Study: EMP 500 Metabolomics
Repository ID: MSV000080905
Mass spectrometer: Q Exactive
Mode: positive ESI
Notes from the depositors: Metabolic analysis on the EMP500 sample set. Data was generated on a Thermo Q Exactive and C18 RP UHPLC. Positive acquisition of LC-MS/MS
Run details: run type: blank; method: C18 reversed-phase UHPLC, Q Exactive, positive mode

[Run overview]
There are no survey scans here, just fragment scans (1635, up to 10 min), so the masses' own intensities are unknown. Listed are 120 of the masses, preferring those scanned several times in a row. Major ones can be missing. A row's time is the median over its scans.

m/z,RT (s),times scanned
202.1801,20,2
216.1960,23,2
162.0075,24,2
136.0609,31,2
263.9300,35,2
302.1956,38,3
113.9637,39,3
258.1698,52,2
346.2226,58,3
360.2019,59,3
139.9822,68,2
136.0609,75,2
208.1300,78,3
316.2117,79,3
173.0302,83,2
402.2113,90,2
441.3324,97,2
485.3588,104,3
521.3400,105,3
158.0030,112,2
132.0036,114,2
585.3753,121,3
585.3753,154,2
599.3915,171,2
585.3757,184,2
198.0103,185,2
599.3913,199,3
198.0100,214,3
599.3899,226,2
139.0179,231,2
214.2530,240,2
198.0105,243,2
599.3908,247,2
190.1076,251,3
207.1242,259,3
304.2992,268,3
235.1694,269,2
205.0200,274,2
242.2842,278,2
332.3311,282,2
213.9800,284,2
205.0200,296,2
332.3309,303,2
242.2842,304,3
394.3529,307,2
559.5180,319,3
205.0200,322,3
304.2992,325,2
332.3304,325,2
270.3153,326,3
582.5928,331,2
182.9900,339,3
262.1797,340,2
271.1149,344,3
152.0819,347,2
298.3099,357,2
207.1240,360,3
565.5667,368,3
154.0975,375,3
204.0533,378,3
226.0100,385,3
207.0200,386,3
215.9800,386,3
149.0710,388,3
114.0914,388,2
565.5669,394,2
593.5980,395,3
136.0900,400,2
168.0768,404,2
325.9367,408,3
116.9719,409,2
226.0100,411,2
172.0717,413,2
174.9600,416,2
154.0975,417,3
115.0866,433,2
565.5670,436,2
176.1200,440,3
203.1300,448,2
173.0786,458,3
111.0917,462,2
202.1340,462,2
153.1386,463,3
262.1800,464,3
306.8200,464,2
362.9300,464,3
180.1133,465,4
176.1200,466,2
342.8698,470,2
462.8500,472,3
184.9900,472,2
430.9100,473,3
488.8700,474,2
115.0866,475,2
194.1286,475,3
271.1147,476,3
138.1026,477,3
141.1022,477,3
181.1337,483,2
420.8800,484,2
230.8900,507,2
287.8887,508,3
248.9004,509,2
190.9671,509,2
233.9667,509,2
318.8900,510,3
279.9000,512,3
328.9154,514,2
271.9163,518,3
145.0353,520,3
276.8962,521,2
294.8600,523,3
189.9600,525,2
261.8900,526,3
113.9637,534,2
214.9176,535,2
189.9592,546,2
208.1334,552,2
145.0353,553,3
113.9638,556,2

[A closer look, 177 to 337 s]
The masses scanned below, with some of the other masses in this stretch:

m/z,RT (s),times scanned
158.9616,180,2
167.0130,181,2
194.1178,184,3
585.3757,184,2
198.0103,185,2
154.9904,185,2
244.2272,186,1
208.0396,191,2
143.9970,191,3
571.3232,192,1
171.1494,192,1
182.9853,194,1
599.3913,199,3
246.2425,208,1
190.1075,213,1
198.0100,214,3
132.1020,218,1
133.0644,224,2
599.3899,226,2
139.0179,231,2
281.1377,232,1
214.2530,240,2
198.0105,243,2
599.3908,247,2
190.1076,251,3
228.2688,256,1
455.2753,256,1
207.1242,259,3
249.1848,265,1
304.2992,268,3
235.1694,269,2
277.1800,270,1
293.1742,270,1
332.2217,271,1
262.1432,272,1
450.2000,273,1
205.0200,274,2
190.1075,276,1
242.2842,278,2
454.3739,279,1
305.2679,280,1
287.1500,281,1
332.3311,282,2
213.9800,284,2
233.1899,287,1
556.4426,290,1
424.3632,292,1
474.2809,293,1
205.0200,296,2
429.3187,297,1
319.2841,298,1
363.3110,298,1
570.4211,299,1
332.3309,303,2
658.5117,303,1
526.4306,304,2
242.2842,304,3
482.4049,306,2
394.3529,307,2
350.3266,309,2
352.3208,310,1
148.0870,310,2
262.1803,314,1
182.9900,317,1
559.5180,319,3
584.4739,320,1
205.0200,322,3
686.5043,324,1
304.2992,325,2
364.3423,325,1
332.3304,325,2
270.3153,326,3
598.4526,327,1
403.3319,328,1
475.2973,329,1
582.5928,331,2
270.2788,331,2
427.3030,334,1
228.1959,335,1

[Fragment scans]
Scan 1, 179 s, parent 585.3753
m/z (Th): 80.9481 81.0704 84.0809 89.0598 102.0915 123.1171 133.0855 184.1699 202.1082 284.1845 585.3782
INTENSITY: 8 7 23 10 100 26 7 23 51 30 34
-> Best ion formula, uncertain: C30H53N2O9+. Another ion of the same compound would help confirm this.
Peaks: 585.3782 C30H53N2O9+ precursor; 284.1845 C15H26NO4+; 202.1082 C9H16NO4+; 184.1699 C11H22NO+; 133.0855 C6H13O3+; 123.1171 C9H15+; 102.0915 C5H12NO+; 89.0598 C4H9O2+; 84.0809 C5H10N+; 81.0704 C6H9+

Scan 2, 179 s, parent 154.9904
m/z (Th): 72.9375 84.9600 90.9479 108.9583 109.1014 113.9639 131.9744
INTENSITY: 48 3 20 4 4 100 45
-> Likely inorganic or metal-containing ion.

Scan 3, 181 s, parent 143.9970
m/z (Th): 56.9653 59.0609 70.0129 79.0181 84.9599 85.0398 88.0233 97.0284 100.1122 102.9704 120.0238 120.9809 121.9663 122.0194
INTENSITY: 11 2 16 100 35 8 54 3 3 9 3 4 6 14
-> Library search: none. No formula scored well. By mass alone: 79.0181 C5H3O+.

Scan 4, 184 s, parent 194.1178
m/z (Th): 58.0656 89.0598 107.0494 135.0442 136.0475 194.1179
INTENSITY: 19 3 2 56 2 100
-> Likely formula C11H16NO2 ([M]+, ion C11H16NO2+).
Peaks: 194.1179 C11H16NO2+ precursor; 135.0442 C8H7O2+ loss of C3H9N; 58.0656 C3H8N+ loss of C8H8O2
Candidates for C11H16NO2 [M]+, with the chance of each: (4-carboxyphenyl)methyl-trimethylazanium, C[N+](C)(C)Cc1ccc(C(=O)O)cc1: 57%; (3-carboxyphenyl)methyl-trimethylazanium, C[N+](C)(C)Cc1cccc(C(=O)O)c1: 6%; not listed: 37%

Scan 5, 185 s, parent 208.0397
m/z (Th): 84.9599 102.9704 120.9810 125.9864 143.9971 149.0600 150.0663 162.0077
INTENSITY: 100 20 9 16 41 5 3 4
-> Reads as calcium adduct ion (CaC7H10N3O2+).

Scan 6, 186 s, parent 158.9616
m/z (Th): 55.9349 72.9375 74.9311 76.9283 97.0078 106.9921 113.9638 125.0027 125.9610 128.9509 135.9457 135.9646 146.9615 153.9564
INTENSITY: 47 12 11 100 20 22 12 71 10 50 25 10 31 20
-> Likely salt cluster ion.

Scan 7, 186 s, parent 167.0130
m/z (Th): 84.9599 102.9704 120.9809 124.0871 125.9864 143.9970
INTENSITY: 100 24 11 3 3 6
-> Likely inorganic or metal-containing ion.

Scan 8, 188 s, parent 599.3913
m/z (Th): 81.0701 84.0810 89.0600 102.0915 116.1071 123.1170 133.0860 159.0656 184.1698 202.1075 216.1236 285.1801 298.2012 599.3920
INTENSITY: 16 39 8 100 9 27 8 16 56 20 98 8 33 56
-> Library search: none. Candidate ion formulas, none certain: C31H55N2O9+, score 0.21. By mass alone: 133.0860 C6H13O3+, 123.1170 C9H15+, 116.1071 C6H14NO+, 102.0915 C5H12NO+, 89.0600 C4H9O2+, 84.0810 C5H10N+, 81.0701 C6H9+.

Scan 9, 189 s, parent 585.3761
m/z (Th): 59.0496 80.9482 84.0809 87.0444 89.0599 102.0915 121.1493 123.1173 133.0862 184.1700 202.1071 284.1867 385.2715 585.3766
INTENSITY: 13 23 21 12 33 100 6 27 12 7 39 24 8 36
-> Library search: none. Candidate ion formulas, none certain: C30H53N2O9+, score 0.12. By mass alone: 133.0862 C6H13O3+, 123.1173 C9H15+, 102.0915 C5H12NO+, 89.0599 C4H9O2+, 87.0444 C4H7O2+, 84.0809 C5H10N+, 59.0496 C3H7O+.

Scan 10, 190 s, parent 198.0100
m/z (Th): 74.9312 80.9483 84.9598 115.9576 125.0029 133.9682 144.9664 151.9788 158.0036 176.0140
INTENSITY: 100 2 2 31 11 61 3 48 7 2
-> Likely inorganic or metal-containing ion.

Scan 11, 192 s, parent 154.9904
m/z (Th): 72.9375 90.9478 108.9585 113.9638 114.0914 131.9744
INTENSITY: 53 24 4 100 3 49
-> Likely inorganic or metal-containing ion.

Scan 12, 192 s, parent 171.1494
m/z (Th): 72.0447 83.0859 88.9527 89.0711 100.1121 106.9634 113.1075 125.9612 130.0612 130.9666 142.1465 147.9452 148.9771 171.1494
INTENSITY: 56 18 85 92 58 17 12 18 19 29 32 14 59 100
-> Likely formula C9H18N2O ([M+H]+, ion C9H19N2O+).

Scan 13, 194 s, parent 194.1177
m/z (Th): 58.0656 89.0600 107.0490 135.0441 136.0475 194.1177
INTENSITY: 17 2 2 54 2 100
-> Likely formula C11H16NO2 ([M]+, ion C11H16NO2+).
Peaks: 194.1177 C11H16NO2+ precursor; 135.0441 C8H7O2+ loss of C3H9N; 107.0490 C7H7O+ loss of C4H9NO; 58.0656 C3H8N+ loss of C8H8O2
Candidates for C11H16NO2 [M]+, with the chance of each: (4-carboxyphenyl)methyl-trimethylazanium, C[N+](C)(C)Cc1ccc(C(=O)O)cc1: 57%; (3-carboxyphenyl)methyl-trimethylazanium, C[N+](C)(C)Cc1cccc(C(=O)O)c1: 6%; not listed: 37%

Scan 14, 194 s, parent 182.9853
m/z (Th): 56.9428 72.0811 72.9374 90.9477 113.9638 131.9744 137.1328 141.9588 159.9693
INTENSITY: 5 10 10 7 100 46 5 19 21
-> Likely inorganic or metal-containing ion.

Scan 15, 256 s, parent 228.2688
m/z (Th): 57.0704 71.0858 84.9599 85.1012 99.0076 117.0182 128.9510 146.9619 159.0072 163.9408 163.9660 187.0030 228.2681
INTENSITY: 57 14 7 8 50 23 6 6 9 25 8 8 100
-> Composition C15H34N+; not identified further.

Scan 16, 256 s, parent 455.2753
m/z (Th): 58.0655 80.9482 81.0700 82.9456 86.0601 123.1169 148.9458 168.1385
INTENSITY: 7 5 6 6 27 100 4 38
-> Tentatively the lipid LPG O-15:1 (C21H43O8P, [M+H]+). A better scan would help confirm this.
Peaks: 123.1169 C9H15+; 81.0700 C6H9+

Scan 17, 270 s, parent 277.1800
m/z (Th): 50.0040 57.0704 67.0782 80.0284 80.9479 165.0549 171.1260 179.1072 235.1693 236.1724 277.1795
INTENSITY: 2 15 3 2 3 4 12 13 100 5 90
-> Tentatively (2,6-ditert-butyl-4-formylphenyl) acetate, CC(=O)Oc1c(C(C)(C)C)cc(C=O)cc1C(C)(C)C or a related isomer (C17H24O3, [M+H]+).
Peaks: 277.1795 C17H25O3+ precursor; 235.1693 C15H23O2+ loss of C2H2O; 179.1072 C11H15O2+ loss of C6H10O; 57.0704 C4H9+
Candidates for C17H24O3 [M+H]+, with the chance of each: (2,6-ditert-butyl-4-formylphenyl) acetate, CC(=O)Oc1c(C(C)(C)C)cc(C=O)cc1C(C)(C)C: 26%; (2,4-ditert-butyl-6-formylphenyl) acetate, CC(=O)Oc1c(C=O)cc(C(C)(C)C)cc1C(C)(C)C: 5%; (3,6-ditert-butyl-2-formylphenyl) acetate, CC(=O)Oc1c(C(C)(C)C)ccc(C(C)(C)C)c1C=O: 3%; CC(=O)OC=C1C=C(C(C)(C)C)C(=O)C(C(C)(C)C)=C1: 3%; not listed: 63%

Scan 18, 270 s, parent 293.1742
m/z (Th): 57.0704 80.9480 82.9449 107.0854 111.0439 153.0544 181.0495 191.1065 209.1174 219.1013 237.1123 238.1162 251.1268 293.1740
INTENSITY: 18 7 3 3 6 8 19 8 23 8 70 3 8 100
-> Likely formula C17H24O4 ([M+H]+, ion C17H25O4+).
Peaks: 293.1740 C17H25O4+ precursor; 251.1268 C14H19O4+ loss of C3H6; 237.1123 C13H17O4+ loss of C4H8; 219.1013 C13H15O3+ loss of C4H10O; 209.1174 C12H17O3+ loss of C5H8O; 191.1065 C12H15O2+ loss of C5H10O2; 181.0495 C9H9O4+ loss of C8H16; 153.0544 C8H9O3+ loss of C9H16O; 111.0439 C6H7O2+ loss of C11H18O2; 107.0854 C8H11+ loss of C9H14O4; 57.0704 C4H9+

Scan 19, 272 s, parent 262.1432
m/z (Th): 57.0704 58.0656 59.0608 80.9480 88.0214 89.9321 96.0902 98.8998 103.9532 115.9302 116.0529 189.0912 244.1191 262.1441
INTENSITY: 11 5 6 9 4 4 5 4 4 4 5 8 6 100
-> Best ion formula, uncertain: C15H20NO3+. A better scan would help confirm this.

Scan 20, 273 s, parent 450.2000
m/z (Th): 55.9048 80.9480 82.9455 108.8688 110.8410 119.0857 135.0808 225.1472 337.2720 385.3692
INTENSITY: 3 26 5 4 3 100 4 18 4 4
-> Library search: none. Candidate ion formulas, none certain: C23H29N3NaO5+, score 0.08. By mass alone: 119.0857 C9H11+.

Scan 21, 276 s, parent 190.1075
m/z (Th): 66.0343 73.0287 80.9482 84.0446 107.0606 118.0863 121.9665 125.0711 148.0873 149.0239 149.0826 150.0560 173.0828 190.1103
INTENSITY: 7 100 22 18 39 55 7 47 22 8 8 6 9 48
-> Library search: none. No formula scored well. By mass alone: 125.0711 C6H9N2O+, 118.0863 C5H12NO2+, 107.0606 C6H7N2+, 84.0446 C4H6NO+, 73.0287 C3H5O2+.

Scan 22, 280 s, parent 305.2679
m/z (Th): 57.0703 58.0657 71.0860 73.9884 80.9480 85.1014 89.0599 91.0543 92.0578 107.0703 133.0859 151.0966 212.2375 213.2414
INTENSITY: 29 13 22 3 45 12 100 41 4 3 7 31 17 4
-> Tentatively 2-[2-(2-undecoxyethoxy)ethoxy]ethanol, CCCCCCCCCCCOCCOCCOCCO or a related isomer (C17H36O4, [M+H]+). Class: Organooxygen compounds.
Peaks: 151.0966 C6H15O4+ loss of C11H22; 91.0543 C7H7+; 85.1014 C6H13+; 71.0860 C5H11+; 57.0703 C4H9+

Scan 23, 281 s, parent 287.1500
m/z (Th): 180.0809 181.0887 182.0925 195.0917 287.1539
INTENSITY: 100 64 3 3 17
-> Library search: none. Candidate ion formulas, none certain: C15H19N4O2+, score 0.89. The first would be C15H18N4O2 as [M+H]+.

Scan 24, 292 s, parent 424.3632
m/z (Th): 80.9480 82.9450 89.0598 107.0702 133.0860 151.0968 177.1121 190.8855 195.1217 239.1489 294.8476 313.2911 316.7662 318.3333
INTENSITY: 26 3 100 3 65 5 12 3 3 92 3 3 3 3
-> Likely Laureth-5, CCCCCCCCCCCCOCCOCCOCCOCCOCCO or a close isomer (C22H46O6, [M+NH4]+). Class: Organooxygen compounds.
Peaks: 239.1489 C10H23O6+ loss of C12H27N; 151.0968 C6H15O4+
Candidates for C22H46O6 [M+NH4]+, with the chance of each: Laureth-5, CCCCCCCCCCCCOCCOCCOCCOCCOCCO: 48%; CCCCCCCCCCC(C)OCCOCCOCCOCCOCCO: 17%; CCCCCCCCCC(CC)OCCOCCOCCOCCOCCO: 9%; CCCCCCCC(CCCC)OCCOCCOCCOCCOCCO: 4%; not listed: 22%

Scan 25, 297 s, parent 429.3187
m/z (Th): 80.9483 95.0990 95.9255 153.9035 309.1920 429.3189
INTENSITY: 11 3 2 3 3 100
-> Appears at about the same time as scan 24, and the two masses fit one molecule, C22H46O6, as [M+NH4]+ there and [M+Na]+ here. So this ion is probably C22H46NaO6+.

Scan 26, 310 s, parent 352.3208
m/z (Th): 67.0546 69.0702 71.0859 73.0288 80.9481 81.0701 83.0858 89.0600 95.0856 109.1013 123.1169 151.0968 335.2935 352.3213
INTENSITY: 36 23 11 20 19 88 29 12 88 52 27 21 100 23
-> Likely formula C22H38O2 ([M+NH4]+, ion C22H42NO2+). Class: Fatty Acyls.
Peaks: 352.3213 C22H42NO2+ precursor; 335.2935 C22H39O2+ loss of NH3; 123.1169 C9H15+; 109.1013 C8H13+; 95.0856 C7H11+; 83.0858 C6H11+; 81.0701 C6H9+; 73.0288 C3H5O2+; 71.0859 C5H11+; 69.0702 C5H9+; 67.0546 C5H7+

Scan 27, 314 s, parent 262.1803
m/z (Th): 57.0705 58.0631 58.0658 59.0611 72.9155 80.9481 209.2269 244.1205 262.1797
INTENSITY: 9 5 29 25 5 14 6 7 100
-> Best ion formula, uncertain: C16H24NO2+.

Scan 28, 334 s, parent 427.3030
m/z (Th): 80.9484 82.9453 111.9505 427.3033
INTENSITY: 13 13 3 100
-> Best ion formula, uncertain: C22H44NaO6+. Another ion of the same compound would help confirm this.

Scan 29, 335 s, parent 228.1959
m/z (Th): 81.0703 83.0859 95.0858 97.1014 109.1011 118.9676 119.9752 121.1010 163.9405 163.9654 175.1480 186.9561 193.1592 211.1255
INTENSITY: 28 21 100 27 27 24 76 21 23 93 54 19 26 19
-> Composition C13H26NO2+; not identified further. A better scan would help confirm this.
Peaks: 193.1592 C13H21O+ loss of H2O + NH3; 175.1480 C13H19+ loss of 2 H2O + NH3; 121.1010 C9H13+; 109.1011 C8H13+ loss of C5H13NO2; 97.1014 C7H13+ loss of C6H13NO2; 95.0858 C7H11+ loss of C6H15NO2; 83.0859 C6H11+ loss of C7H15NO2; 81.0703 C6H9+ loss of C7H17NO2
Candidates for C13H25NO2 [M+H]+, with the chance of each: 13-aminotridec-8-enoic acid, NCCCCC=CCCCCCCC(=O)O: 17%; 12-oxotridecanamide, CC(=O)CCCCCCCCCCC(N)=O: 3%; not listed: 80%

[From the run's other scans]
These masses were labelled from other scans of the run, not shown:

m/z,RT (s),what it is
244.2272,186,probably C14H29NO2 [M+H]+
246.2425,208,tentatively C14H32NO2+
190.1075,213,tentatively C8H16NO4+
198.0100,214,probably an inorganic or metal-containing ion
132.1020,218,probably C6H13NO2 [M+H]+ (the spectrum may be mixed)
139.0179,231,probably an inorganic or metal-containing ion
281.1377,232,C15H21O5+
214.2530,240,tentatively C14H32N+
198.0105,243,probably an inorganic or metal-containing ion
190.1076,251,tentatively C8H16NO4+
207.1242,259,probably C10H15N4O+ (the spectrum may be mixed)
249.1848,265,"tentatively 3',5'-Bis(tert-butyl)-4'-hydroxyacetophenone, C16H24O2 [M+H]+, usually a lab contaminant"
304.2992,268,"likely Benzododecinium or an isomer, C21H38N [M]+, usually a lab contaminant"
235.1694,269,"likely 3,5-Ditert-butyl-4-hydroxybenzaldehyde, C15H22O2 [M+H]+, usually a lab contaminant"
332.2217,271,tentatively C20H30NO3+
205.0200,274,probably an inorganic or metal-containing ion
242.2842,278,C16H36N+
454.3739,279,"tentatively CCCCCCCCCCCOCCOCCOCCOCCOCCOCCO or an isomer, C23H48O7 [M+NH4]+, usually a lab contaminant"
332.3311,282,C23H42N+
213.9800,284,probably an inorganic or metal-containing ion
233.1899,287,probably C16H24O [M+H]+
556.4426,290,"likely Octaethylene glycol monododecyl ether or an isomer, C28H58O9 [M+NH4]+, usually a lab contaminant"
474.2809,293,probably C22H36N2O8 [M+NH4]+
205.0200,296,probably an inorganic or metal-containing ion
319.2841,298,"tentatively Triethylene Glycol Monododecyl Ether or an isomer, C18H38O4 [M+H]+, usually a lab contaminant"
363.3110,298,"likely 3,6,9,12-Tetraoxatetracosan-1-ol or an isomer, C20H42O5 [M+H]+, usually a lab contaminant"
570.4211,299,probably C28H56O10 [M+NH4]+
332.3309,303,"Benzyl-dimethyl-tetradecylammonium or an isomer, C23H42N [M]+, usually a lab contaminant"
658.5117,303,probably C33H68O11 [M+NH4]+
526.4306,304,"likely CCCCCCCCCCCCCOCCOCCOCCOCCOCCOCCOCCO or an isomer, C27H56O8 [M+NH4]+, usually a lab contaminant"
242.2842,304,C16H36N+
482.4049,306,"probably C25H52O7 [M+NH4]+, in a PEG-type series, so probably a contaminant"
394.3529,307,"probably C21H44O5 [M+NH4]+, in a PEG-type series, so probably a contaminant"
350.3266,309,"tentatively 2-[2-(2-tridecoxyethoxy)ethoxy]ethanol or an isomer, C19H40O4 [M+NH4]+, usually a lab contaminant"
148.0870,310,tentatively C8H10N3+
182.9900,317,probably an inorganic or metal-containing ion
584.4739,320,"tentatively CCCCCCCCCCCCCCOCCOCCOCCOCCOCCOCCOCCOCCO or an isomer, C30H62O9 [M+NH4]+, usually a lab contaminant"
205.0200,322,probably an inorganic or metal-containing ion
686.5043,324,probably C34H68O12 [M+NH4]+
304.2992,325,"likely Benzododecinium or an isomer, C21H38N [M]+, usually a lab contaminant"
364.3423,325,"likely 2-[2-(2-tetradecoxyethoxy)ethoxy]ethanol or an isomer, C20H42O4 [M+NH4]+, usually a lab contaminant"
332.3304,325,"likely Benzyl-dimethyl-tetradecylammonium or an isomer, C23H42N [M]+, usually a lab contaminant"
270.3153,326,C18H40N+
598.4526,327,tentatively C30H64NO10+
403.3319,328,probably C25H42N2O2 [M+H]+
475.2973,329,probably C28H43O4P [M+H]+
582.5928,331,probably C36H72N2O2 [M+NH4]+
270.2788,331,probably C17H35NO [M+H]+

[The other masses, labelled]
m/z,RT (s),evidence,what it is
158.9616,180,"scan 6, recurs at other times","probably a salt cluster ion (perhaps background, or a peak's tail)"
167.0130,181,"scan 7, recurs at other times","probably an inorganic or metal-containing ion (perhaps background, or a peak's tail)"
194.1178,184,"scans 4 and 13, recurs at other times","probably C11H16NO2 [M]+ (perhaps background, or a peak's tail)"
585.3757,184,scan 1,tentatively C30H53N2O9+
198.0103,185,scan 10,probably an inorganic or metal-containing ion
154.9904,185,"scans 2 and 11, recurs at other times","probably an inorganic or metal-containing ion (perhaps background, or a peak's tail)"
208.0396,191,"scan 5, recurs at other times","probably a calcium adduct ion (perhaps background, or a peak's tail)"
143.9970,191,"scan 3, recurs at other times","not assigned (perhaps background, or a peak's tail)"
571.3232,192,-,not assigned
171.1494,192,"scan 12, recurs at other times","probably C9H18N2O [M+H]+ (perhaps background, or a peak's tail)"
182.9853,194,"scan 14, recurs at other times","probably an inorganic or metal-containing ion (perhaps background, or a peak's tail)"
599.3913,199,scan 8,not assigned
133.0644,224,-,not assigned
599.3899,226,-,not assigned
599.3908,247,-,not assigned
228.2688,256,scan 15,probably C15H34N+
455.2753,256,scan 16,"tentatively LPG O-15:1, C21H43O8P [M+H]+"
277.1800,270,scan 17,"tentatively (2,6-ditert-butyl-4-formylphenyl) acetate or an isomer, C17H24O3 [M+H]+, usually a lab contaminant"
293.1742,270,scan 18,probably C17H24O4 [M+H]+
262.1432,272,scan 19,tentatively C15H20NO3+
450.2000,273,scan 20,not assigned
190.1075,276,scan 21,not assigned
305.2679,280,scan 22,"tentatively 2-[2-(2-undecoxyethoxy)ethoxy]ethanol or an isomer, C17H36O4 [M+H]+, usually a lab contaminant"
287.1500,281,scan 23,not assigned
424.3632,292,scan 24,"likely Laureth-5 or an isomer, C22H46O6 [M+NH4]+, usually a lab contaminant"
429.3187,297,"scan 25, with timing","probably [M+Na]+ of the molecule that gives 424.3632 (likely Laureth-5 or an isomer), usually a lab contaminant"
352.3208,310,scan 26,probably C22H38O2 [M+NH4]+
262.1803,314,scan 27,tentatively C16H24NO2+
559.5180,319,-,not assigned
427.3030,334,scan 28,tentatively C22H44NaO6+
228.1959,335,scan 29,probably C13H26NO2+

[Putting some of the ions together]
- At 292 s, 2 masses probably come from one molecule, likely Laureth-5 or an isomer (C22H46O6), usually a lab contaminant: 424.3632 [M+NH4]+ and 429.3187 [M+Na]+.